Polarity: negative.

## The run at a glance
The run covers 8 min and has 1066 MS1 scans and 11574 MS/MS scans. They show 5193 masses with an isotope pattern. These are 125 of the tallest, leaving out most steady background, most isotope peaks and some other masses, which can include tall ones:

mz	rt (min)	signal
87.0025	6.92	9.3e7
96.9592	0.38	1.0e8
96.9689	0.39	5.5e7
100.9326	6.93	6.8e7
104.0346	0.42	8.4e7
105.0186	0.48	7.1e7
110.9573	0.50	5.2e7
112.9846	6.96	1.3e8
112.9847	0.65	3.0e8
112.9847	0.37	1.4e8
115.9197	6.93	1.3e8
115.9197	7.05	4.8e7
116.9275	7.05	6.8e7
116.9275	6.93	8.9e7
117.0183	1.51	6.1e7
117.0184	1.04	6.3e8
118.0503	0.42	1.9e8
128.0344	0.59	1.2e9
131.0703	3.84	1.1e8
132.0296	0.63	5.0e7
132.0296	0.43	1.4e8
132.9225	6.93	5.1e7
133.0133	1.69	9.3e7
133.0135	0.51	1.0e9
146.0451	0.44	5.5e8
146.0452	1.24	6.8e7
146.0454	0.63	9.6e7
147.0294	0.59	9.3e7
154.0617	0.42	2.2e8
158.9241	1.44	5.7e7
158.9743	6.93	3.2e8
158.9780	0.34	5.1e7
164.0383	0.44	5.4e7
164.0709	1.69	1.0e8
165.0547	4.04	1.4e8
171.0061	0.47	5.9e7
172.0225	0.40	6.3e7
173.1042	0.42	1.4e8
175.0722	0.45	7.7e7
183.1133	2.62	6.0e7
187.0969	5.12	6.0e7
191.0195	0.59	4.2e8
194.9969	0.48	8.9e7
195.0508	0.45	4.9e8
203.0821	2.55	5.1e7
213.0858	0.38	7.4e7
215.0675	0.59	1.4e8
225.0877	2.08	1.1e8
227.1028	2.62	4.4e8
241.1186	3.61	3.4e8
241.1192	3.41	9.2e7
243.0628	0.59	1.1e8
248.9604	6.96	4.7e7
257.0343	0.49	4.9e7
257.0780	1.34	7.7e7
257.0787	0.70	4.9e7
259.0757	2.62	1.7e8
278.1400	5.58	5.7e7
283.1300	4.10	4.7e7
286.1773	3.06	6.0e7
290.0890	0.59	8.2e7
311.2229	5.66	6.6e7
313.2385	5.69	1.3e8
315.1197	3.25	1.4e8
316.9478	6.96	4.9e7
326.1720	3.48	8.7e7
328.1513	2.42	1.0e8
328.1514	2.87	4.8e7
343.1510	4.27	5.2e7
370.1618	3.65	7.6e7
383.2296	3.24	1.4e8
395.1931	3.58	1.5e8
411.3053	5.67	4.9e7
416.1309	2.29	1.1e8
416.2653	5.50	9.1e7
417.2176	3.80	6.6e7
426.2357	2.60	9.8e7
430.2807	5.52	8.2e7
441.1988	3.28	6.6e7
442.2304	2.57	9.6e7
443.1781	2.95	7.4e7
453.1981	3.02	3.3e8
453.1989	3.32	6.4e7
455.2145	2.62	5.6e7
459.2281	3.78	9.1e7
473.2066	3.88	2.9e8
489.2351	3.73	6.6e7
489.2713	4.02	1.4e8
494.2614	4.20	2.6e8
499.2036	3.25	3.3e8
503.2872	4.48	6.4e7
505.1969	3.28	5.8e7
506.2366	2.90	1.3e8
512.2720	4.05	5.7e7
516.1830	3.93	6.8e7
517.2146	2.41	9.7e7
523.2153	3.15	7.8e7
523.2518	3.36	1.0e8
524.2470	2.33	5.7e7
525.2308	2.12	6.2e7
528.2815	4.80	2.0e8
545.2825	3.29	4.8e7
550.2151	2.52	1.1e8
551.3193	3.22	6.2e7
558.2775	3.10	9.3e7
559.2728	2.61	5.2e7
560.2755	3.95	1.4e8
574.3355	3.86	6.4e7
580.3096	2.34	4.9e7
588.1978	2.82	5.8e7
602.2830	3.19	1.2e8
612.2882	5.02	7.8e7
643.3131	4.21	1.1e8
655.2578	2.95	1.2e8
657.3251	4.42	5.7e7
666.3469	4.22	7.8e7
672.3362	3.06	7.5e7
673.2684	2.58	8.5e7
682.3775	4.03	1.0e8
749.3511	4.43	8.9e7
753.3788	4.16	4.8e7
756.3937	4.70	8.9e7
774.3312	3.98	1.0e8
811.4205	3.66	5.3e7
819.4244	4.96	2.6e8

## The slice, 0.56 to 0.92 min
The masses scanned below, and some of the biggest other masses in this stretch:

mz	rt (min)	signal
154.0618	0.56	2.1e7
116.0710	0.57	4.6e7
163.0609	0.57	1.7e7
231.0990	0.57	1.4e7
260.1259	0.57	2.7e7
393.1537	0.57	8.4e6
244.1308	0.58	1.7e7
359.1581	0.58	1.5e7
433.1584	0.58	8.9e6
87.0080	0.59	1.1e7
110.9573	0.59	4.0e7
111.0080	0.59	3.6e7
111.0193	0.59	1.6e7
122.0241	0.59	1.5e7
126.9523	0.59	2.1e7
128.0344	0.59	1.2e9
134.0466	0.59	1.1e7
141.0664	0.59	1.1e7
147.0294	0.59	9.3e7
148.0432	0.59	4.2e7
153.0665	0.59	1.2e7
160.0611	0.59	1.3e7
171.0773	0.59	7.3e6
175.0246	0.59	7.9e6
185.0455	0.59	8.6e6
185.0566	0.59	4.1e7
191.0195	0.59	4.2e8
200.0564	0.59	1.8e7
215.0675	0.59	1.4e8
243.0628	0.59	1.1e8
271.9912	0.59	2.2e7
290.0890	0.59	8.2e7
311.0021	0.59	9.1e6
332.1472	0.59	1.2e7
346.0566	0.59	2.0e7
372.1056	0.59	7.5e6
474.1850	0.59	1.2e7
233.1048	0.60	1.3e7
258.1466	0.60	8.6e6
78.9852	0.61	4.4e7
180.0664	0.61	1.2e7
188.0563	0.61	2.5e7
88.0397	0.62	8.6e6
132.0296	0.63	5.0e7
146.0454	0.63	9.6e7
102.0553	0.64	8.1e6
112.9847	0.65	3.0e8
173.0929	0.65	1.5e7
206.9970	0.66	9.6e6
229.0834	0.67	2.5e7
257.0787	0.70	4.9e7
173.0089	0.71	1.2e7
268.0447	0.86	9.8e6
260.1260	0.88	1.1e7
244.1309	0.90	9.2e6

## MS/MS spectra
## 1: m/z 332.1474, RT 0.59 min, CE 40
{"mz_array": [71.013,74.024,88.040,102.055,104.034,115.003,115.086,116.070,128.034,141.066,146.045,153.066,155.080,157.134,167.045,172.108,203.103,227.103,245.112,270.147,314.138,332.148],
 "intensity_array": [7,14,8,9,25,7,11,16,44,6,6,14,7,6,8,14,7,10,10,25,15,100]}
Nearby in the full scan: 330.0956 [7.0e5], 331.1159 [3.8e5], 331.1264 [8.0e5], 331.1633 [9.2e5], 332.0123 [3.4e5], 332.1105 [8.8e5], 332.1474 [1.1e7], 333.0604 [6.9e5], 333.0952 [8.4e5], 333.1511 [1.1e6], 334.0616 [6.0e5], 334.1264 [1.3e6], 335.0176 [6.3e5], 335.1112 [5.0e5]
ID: Precursor loses C5H7NO3 to 203.103. Low-mass fragments fit 157.134 C8H17N2O-, 128.034 C5H6NO3-, 116.070 C5H10NO2-, 115.086 C5H11N2O-, 115.003 C4H3O4-, 104.034 C3H6NO3-, 102.055 C4H8NO2-, 88.040 C3H6NO2-, 74.024 C2H4NO2-, 71.013 C3H3O2-. Possible markers: 74.024 (glycinate). Formula candidates: C14H18N7O3- 0.15.

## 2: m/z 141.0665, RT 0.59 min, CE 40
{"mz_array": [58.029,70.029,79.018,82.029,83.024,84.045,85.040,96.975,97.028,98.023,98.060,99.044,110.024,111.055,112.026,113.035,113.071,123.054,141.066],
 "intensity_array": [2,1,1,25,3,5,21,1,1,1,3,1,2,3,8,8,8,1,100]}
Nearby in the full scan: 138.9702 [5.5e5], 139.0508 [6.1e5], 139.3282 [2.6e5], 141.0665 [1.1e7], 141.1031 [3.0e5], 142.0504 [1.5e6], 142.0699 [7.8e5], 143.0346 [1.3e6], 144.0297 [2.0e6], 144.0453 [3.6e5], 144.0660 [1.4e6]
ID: Ion formula C6H9N2O2-; adduct and structure open.
Peak formulas, by exact mass:
- 141.066 C6H9N2O2- (precursor)
- 113.071 C5H9N2O- (loss of CO)
- 113.035 C4H5N2O2- (loss of C2H4)
- 111.055 C5H7N2O- (loss of CH2O)
- 110.024 C5H4NO2- (loss of CH5N)
- 99.044 C5H7O2- (loss of CH2N2)
- 98.060 C5H8NO- (loss of HNCO)
- 85.040 C3H5N2O- (loss of C3H4O)
- 84.045 C4H6NO- (loss of C2H3NO)
- 83.024 C3H3N2O- (loss of C3H6O)
- 82.029 C4H4NO- (loss of C2H5NO)
- 70.029 C3H4NO- (loss of C3H5NO)
- 58.029 C2H4NO- (loss of C4H5NO)

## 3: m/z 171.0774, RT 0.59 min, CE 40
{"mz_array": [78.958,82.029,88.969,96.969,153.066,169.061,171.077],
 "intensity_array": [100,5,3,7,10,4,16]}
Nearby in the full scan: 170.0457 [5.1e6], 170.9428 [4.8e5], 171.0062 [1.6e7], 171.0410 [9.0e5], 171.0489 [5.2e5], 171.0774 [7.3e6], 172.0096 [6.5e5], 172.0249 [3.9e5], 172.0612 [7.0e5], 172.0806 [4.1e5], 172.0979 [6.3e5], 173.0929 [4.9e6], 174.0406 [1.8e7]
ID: Ion formula C7H11N2O3-; adduct and structure open. Another ion of the same compound would help confirm this. Some main peaks are unassigned, so the spectrum may be mixed. The spectrum may be mixed.

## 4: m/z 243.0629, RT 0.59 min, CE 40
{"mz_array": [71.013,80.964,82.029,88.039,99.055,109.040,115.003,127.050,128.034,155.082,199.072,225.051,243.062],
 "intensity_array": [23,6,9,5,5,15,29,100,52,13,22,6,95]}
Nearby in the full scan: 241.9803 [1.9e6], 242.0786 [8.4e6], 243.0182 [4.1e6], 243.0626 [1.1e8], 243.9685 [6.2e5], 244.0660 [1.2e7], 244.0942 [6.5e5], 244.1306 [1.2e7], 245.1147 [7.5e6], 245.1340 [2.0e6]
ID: Ion formula C9H11N2O6-; adduct and structure open.
Peak formulas, by exact mass:
- 243.062 C9H11N2O6- (precursor)
- 225.051 C9H9N2O5- (loss of H2O)
- 199.072 C8H11N2O4- (loss of CO2)
- 155.082 C7H11N2O2- (loss of C2O4)
- 128.034 C5H6NO3-
- 127.050 C5H7N2O2-
- 115.003 C4H3O4-
- 109.040 C5H5N2O-
- 99.055 C4H7N2O-
- 88.039 C3H6NO2-
- 82.029 C4H4NO-
- 71.013 C3H3O2-

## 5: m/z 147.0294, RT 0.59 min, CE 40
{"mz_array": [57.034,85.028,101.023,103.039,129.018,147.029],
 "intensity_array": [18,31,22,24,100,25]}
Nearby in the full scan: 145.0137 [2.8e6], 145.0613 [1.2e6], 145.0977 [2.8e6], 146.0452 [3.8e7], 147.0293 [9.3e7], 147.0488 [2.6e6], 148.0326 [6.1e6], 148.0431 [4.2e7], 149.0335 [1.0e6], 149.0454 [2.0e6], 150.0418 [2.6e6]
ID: Ion formula C5H7O5-; adduct and structure open.
Peak formulas, by exact mass:
- 147.029 C5H7O5- (precursor)
- 129.018 C5H5O4- (loss of H2O)
- 103.039 C4H7O3- (loss of CO2)
- 101.023 C4H5O3- (loss of CH2O2)
- 85.028 C4H5O2- (loss of CH2O3)
- 57.034 C3H5O- (loss of C2H2O4)

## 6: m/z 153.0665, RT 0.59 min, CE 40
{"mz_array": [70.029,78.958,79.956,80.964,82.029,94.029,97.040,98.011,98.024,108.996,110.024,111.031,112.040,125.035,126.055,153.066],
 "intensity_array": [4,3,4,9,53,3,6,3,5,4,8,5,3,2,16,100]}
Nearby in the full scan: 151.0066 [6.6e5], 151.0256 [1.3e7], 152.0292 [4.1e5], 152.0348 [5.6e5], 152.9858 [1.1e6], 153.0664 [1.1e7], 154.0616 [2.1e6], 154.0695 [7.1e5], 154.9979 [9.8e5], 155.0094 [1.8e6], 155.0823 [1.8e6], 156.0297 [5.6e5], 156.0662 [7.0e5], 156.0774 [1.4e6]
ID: Ion formula C7H9N2O2-; adduct and structure open. May be an in-source fragment.
Peak formulas, by exact mass:
- 153.066 C7H9N2O2- (precursor)
- 126.055 C6H8NO2- (loss of HCN)
- 125.035 C5H5N2O2- (loss of C2H4)
- 112.040 C5H6NO2- (loss of C2H3N)
- 110.024 C5H4NO2- (loss of C2H5N)
- 98.024 C4H4NO2- (loss of C3H5N)
- 97.040 C4H5N2O- (loss of C3H4O)
- 94.029 C5H4NO- (loss of C2H5NO)
- 82.029 C4H4NO- (loss of C3H5NO)
- 70.029 C3H4NO- (loss of C4H5NO)

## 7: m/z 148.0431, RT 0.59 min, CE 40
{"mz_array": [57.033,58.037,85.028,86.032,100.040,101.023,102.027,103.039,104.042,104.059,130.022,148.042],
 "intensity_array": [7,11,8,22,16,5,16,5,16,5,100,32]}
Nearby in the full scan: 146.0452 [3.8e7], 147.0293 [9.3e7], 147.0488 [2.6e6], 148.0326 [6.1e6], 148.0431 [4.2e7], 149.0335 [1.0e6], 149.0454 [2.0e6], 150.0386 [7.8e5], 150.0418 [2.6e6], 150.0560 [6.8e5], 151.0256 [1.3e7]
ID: Precursor loses CH4S to 100.040. Low-mass fragments fit 100.040 C4H6NO2-, 57.033 C3H5O-.

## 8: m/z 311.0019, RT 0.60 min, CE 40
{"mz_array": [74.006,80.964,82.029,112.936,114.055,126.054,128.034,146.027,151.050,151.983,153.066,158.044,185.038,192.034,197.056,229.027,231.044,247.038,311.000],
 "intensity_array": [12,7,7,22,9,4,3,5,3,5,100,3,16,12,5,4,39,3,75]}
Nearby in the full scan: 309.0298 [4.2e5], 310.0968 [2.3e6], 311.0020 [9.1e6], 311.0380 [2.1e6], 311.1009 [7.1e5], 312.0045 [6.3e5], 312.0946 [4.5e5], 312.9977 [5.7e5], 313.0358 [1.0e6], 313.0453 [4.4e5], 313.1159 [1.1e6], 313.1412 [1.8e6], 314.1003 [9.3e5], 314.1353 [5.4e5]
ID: Precursor loses SO3 to 231.044. Low-mass fragments fit 82.029 C4H4NO-.

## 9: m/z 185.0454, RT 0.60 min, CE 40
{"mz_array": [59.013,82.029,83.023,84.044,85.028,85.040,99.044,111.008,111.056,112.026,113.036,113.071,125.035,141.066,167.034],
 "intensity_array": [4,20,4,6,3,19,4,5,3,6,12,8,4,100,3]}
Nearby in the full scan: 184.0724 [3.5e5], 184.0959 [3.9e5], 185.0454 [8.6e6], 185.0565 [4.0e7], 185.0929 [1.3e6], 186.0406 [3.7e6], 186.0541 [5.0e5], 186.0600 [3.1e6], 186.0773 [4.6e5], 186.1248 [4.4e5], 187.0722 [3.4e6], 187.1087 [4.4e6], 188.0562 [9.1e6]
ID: Best ion formula, uncertain: C8H9O5-. Some main peaks are unassigned, so the spectrum may be mixed. The spectrum may be mixed.

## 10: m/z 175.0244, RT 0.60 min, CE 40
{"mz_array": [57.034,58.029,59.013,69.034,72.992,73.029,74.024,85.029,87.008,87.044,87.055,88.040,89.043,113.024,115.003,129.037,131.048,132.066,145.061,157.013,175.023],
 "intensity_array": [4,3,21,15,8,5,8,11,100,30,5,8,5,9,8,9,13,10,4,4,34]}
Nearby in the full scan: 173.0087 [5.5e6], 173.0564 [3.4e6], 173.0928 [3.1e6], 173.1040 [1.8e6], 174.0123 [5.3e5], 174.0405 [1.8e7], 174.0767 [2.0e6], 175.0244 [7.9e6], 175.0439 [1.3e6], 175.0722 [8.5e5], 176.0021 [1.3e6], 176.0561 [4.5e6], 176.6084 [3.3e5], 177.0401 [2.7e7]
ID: Ion formula C6H7O6-; adduct and structure open.
Peak formulas, by exact mass:
- 175.023 C6H7O6- (precursor)
- 115.003 C4H3O4- (loss of C2H4O2)
- 113.024 C5H5O3- (loss of CH2O3)
- 87.044 C4H7O2- (loss of C2O4)
- 87.008 C3H3O3- (loss of C3H4O3)
- 85.029 C4H5O2- (loss of C2H2O4)
- 73.029 C3H5O2-
- 72.992 C2HO3-
- 69.034 C4H5O-
- 59.013 C2H3O2-
- 57.034 C3H5O-

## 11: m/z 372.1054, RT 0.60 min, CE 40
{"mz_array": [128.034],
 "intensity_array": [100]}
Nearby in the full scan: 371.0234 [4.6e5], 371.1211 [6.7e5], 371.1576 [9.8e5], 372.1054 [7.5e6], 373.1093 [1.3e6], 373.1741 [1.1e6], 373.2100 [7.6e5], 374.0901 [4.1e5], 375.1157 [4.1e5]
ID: Low-mass fragments fit 128.034 C5H6NO3-. Formula candidates: C15H22N3O4S2- 0.10.

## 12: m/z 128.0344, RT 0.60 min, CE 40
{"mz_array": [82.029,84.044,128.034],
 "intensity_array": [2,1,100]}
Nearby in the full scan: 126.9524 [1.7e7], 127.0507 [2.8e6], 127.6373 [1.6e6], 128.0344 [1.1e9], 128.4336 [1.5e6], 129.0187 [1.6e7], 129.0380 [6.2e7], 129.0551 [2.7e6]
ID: Ion formula C5H6NO3-; adduct and structure open. May be an in-source fragment.
Peak formulas, by exact mass:
- 128.034 C5H6NO3- (precursor)
- 84.044 C4H6NO- (loss of CO2)
- 82.029 C4H4NO- (loss of CH2O2)

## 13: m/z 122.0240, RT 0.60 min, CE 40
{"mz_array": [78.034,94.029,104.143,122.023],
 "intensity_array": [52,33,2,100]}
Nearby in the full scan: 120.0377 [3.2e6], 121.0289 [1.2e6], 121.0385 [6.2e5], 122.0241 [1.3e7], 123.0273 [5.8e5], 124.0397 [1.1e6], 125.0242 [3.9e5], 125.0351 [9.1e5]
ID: C6H4NO2-; most likely C6H5NO2 as [M-H]-. No structure assigned.
Peak formulas, by exact mass:
- 122.023 C6H4NO2- (precursor)
- 94.029 C5H4NO- (loss of CO)
- 78.034 C5H4N- (loss of CO2)

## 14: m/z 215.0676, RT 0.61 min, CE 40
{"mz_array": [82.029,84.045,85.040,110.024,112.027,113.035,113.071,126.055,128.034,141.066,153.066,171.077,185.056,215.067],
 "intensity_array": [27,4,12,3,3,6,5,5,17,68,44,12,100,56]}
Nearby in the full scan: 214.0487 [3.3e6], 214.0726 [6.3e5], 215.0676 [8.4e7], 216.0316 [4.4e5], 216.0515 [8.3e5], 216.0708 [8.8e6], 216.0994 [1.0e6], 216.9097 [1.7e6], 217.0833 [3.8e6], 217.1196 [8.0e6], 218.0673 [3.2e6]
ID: Likely O=C1CCC(C(=O)NC(CO)C(=O)O)N1 or a close isomer (C8H12N2O5, [M-H]-). Class: Carboxylic acids and derivatives.
Peak formulas, by exact mass:
- 215.067 C8H11N2O5- (precursor)
- 185.056 C7H9N2O4- (loss of CH2O)
- 171.077 C7H11N2O3- (loss of CO2)
- 153.066 C7H9N2O2- (loss of CH2O3)
- 141.066 C6H9N2O2- (loss of C2H2O3)
- 128.034 C5H6NO3- (loss of C3H5NO2)
- 126.055 C6H8NO2- (loss of C2H3NO3)
- 113.071 C5H9N2O-
- 113.035 C4H5N2O2-
- 85.040 C3H5N2O-
- 84.045 C4H6NO-
- 82.029 C4H4NO-

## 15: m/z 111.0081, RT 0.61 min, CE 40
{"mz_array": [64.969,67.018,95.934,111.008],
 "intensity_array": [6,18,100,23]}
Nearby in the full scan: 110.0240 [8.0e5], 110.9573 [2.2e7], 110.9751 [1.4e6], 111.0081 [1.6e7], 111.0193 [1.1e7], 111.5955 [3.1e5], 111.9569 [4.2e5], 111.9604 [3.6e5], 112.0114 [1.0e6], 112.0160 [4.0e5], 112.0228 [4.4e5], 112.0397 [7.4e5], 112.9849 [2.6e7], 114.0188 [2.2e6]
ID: Best ion formula, uncertain: C5H3O3-. Another ion of the same compound would help confirm this. The spectrum may be mixed.

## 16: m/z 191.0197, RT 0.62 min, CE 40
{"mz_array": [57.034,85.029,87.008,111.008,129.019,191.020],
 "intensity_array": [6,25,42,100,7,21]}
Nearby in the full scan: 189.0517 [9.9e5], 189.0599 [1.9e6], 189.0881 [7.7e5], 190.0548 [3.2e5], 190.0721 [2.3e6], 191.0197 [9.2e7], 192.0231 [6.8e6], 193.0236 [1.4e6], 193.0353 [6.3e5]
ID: Citric acid, C6H8O7, [M-H]-, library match (level 2). SMILES O=C(O)CC(O)(CC(=O)O)C(=O)O.
Peak formulas, by exact mass:
- 191.020 C6H7O7- (precursor)
- 129.019 C5H5O4- (loss of CH2O3)
- 111.008 C5H3O3- (loss of CH4O4)
- 87.008 C3H3O3-
- 85.029 C4H5O2-
- 57.034 C3H5O-

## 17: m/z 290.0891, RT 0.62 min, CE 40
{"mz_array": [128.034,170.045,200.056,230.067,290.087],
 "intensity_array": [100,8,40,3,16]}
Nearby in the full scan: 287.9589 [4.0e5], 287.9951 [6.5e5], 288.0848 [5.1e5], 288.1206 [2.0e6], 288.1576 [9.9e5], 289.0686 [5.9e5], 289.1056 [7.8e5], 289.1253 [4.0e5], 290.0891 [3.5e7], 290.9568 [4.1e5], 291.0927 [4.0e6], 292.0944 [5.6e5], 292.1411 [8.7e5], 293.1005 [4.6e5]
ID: C11H16NO8-; most likely C11H17NO8 as [M-H]-. No structure assigned. Class: Carboxylic acids and derivatives.
Peak formulas, by exact mass:
- 290.087 C11H16NO8- (precursor)
- 200.056 C8H10NO5- (loss of C3H6O3)
- 170.045 C7H8NO4-
- 128.034 C5H6NO3-

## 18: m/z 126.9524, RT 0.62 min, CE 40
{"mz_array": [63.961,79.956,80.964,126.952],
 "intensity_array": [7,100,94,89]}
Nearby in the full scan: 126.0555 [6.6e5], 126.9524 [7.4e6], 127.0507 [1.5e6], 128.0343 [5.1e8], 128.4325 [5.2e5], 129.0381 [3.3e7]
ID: CH3O3S2-; most likely CH4O3S2 as [M-H]-. No structure assigned.
Structure candidates for CH4O3S2 [M-H]-, most likely first:
- sulfanylmethanesulfonic acid, O=S(=O)(O)CS, p=0.38
- sulfosulfanylmethane, CSS(=O)(=O)O, p=0.37
- something else, p=0.25
Peak formulas, by exact mass:
- 126.952 CH3O3S2- (precursor)
- 80.964 HO3S- (loss of CH2S)

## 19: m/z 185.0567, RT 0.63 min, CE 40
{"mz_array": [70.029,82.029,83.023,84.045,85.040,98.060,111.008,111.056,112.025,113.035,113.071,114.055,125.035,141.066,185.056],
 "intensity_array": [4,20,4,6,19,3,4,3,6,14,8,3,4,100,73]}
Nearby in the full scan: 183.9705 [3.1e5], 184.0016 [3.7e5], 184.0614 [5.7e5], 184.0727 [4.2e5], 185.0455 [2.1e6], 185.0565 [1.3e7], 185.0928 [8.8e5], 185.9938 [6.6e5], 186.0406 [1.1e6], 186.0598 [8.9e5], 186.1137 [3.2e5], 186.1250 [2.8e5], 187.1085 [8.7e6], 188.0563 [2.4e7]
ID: Comes out with scan 14, whose fragments include this mass, so it may be a piece broken off in the ion source. Without that clue: Ion formula C7H9N2O4-; adduct and structure open. May be an in-source fragment.
Peak formulas, by exact mass:
- 185.056 C7H9N2O4- (precursor)
- 141.066 C6H9N2O2- (loss of CO2)
- 113.071 C5H9N2O- (loss of C2O3)
- 113.035 C4H5N2O2- (loss of C3H4O2)
- 85.040 C3H5N2O-
- 84.045 C4H6NO-
- 82.029 C4H4NO-

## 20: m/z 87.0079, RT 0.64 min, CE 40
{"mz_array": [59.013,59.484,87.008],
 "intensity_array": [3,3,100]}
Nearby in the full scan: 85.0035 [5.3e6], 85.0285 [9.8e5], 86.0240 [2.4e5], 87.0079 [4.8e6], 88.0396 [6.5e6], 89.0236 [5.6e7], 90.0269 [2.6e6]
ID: Ion formula C3H3O3-; adduct and structure open. May be an in-source fragment.
Peak formulas, by exact mass:
- 87.008 C3H3O3- (precursor)
- 59.013 C2H3O2- (loss of CO)

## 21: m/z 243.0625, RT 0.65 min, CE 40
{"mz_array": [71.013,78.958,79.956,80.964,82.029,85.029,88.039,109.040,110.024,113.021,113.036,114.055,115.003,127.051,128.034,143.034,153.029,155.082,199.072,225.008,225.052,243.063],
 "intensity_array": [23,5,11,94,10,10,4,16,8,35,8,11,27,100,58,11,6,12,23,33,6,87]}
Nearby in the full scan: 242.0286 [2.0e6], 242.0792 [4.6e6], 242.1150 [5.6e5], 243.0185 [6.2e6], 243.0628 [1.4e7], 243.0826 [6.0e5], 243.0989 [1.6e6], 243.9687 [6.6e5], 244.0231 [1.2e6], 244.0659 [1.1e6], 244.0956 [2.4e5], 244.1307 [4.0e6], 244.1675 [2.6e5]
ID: Precursor loses CO2 to 199.072. Low-mass fragments fit 128.034 C5H6NO3-, 115.003 C4H3O4-, 114.055 C5H8NO2-, 110.024 C5H4NO2-, 85.029 C4H5O2-, 82.029 C4H4NO-, 71.013 C3H3O2-.

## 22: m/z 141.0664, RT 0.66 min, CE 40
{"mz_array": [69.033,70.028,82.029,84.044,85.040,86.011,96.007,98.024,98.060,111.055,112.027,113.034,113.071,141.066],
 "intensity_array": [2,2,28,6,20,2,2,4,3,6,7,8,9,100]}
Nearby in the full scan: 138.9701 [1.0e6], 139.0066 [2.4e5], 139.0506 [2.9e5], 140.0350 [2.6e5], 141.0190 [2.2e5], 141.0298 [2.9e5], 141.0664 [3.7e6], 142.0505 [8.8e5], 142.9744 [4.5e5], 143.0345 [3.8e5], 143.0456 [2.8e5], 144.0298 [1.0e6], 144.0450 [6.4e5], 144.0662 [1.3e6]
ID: Elutes with scan 14, which has this ion among its fragments, so it may be a piece formed before the scan. From this scan alone: [M-H]- of C6H10N2O2; best candidate, uncertain: N-methyl-5-oxopyrrolidine-2-carboxamide, CNC(=O)C1CCC(=O)N1.
Structure candidates for C6H10N2O2 [M-H]-, most likely first:
- N-methyl-5-oxopyrrolidine-2-carboxamide, CNC(=O)C1CCC(=O)N1, p=0.56
- something else, p=0.44
Peak formulas, by exact mass:
- 141.066 C6H9N2O2- (precursor)
- 113.071 C5H9N2O- (loss of CO)
- 113.034 C4H5N2O2- (loss of C2H4)
- 111.055 C5H7N2O- (loss of CH2O)
- 98.060 C5H8NO- (loss of HNCO)
- 98.024 C4H4NO2- (loss of C2H5N)
- 96.007 C4H2NO2- (loss of C2H7N)
- 85.040 C3H5N2O- (loss of C3H4O)
- 84.044 C4H6NO- (loss of C2H3NO)
- 82.029 C4H4NO- (loss of C2H5NO)
- 70.028 C3H4NO- (loss of C3H5NO)
- 69.033 C4H5O- (loss of C2H4N2O)

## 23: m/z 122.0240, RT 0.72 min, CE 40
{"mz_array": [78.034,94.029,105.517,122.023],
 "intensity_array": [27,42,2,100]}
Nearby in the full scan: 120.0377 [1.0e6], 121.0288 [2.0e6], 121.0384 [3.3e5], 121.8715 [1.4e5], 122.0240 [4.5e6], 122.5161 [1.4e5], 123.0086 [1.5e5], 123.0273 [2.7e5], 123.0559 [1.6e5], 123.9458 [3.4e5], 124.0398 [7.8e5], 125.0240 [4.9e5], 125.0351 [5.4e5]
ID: C6H4NO2-; most likely C6H5NO2 as [M-H]-. No structure assigned.
Peak formulas, by exact mass:
- 122.023 C6H4NO2- (precursor)
- 94.029 C5H4NO- (loss of CO)
- 78.034 C5H4N- (loss of CO2)

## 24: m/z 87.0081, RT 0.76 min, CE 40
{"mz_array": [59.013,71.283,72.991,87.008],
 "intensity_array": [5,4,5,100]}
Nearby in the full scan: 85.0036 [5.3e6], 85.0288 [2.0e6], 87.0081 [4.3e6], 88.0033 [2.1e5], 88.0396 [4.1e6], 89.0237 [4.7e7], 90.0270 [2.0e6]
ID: Best ion formula, uncertain: C3H3O3-. Another ion of the same compound would help confirm this.
Peak formulas, by exact mass:
- 87.008 C3H3O3- (precursor)
- 72.991 C2HO3- (loss of CH2)
- 59.013 C2H3O2- (loss of CO)

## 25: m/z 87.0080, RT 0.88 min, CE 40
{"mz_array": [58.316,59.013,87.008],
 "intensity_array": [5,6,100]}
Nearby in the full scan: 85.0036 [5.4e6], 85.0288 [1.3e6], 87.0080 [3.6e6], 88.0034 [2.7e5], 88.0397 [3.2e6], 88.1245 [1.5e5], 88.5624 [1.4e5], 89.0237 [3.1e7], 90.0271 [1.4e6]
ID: Ion formula C3H3O3-; adduct and structure open. May be an in-source fragment.
Peak formulas, by exact mass:
- 87.008 C3H3O3- (precursor)
- 59.013 C2H3O2- (loss of CO)

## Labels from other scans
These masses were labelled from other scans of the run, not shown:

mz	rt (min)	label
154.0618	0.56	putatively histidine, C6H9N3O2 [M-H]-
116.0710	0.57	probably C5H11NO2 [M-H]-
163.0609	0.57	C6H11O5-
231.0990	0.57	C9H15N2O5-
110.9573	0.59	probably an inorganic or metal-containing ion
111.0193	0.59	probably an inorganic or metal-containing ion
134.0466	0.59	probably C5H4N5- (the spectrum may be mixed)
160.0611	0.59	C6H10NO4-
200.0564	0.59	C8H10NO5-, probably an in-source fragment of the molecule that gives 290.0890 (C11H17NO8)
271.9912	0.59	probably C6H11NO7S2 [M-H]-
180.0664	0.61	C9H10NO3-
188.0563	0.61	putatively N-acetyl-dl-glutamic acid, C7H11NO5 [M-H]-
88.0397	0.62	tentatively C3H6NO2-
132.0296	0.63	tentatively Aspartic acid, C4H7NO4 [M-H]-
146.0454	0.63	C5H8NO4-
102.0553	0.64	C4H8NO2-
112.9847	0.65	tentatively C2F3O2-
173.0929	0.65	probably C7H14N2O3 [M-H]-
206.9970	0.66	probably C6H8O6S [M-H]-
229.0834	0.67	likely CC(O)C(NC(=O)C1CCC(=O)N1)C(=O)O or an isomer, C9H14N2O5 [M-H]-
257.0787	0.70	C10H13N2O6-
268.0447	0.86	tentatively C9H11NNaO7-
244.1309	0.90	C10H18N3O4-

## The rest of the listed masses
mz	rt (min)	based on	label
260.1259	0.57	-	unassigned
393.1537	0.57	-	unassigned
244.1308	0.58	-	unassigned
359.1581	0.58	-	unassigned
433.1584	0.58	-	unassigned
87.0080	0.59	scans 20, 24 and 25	probably C3H3O3-
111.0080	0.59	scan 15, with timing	C5H3O3-, probably an in-source fragment of the molecule that gives 191.0195 (putatively Citric acid)
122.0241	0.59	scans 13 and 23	probably C6H5NO2 [M-H]-
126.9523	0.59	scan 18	probably CH4O3S2 [M-H]-
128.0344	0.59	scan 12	C5H6NO3-
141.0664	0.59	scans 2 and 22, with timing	tentatively N-methyl-5-oxopyrrolidine-2-carboxamide, C6H10N2O2 [M-H]-, though it may just be an in-source fragment of the molecule that gives 215.0675 (likely O=C1CCC(C(=O)NC(CO)C(=O)O)N1 or an isomer)
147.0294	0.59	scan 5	C5H7O5-
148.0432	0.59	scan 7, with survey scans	probably an isotope peak of 146.0454
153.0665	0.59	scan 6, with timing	C7H9N2O2-, probably an in-source fragment of the molecule that gives 215.0675 (likely O=C1CCC(C(=O)NC(CO)C(=O)O)N1 or an isomer)
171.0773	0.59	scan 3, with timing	C7H11N2O3-, probably an in-source fragment of the molecule that gives 215.0675 (likely O=C1CCC(C(=O)NC(CO)C(=O)O)N1 or an isomer)
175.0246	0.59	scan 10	C6H7O6-
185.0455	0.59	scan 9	tentatively C8H9O5- (the spectrum may be mixed)
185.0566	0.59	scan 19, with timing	C7H9N2O4-, probably an in-source fragment of the molecule that gives 215.0675 (likely O=C1CCC(C(=O)NC(CO)C(=O)O)N1 or an isomer)
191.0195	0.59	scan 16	putatively Citric acid, C6H8O7 [M-H]-
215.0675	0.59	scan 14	likely O=C1CCC(C(=O)NC(CO)C(=O)O)N1 or an isomer, C8H12N2O5 [M-H]-
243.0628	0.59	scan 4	C9H11N2O6-
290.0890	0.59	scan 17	probably C11H17NO8 [M-H]-
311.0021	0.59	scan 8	unassigned
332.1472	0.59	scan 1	unassigned
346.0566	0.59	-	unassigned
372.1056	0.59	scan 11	unassigned
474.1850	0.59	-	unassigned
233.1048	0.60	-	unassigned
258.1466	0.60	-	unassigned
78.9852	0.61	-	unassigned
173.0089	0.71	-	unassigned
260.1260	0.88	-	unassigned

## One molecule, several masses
- At 0.59 min, 2 masses probably come from one molecule, putatively Citric acid (C6H8O7): 191.0195 [M-H]- and 111.0080 fragment.
- At 0.59 min, 4 masses probably come from one molecule, likely O=C1CCC(C(=O)NC(CO)C(=O)O)N1 or an isomer (C8H12N2O5): 215.0675 [M-H]-, 153.0665 fragment, 171.0773 fragment and 185.0566 fragment.
- At 0.59 min, 2 masses probably come from one molecule, C11H17NO8: 290.0890 [M-H]- and 200.0564 fragment.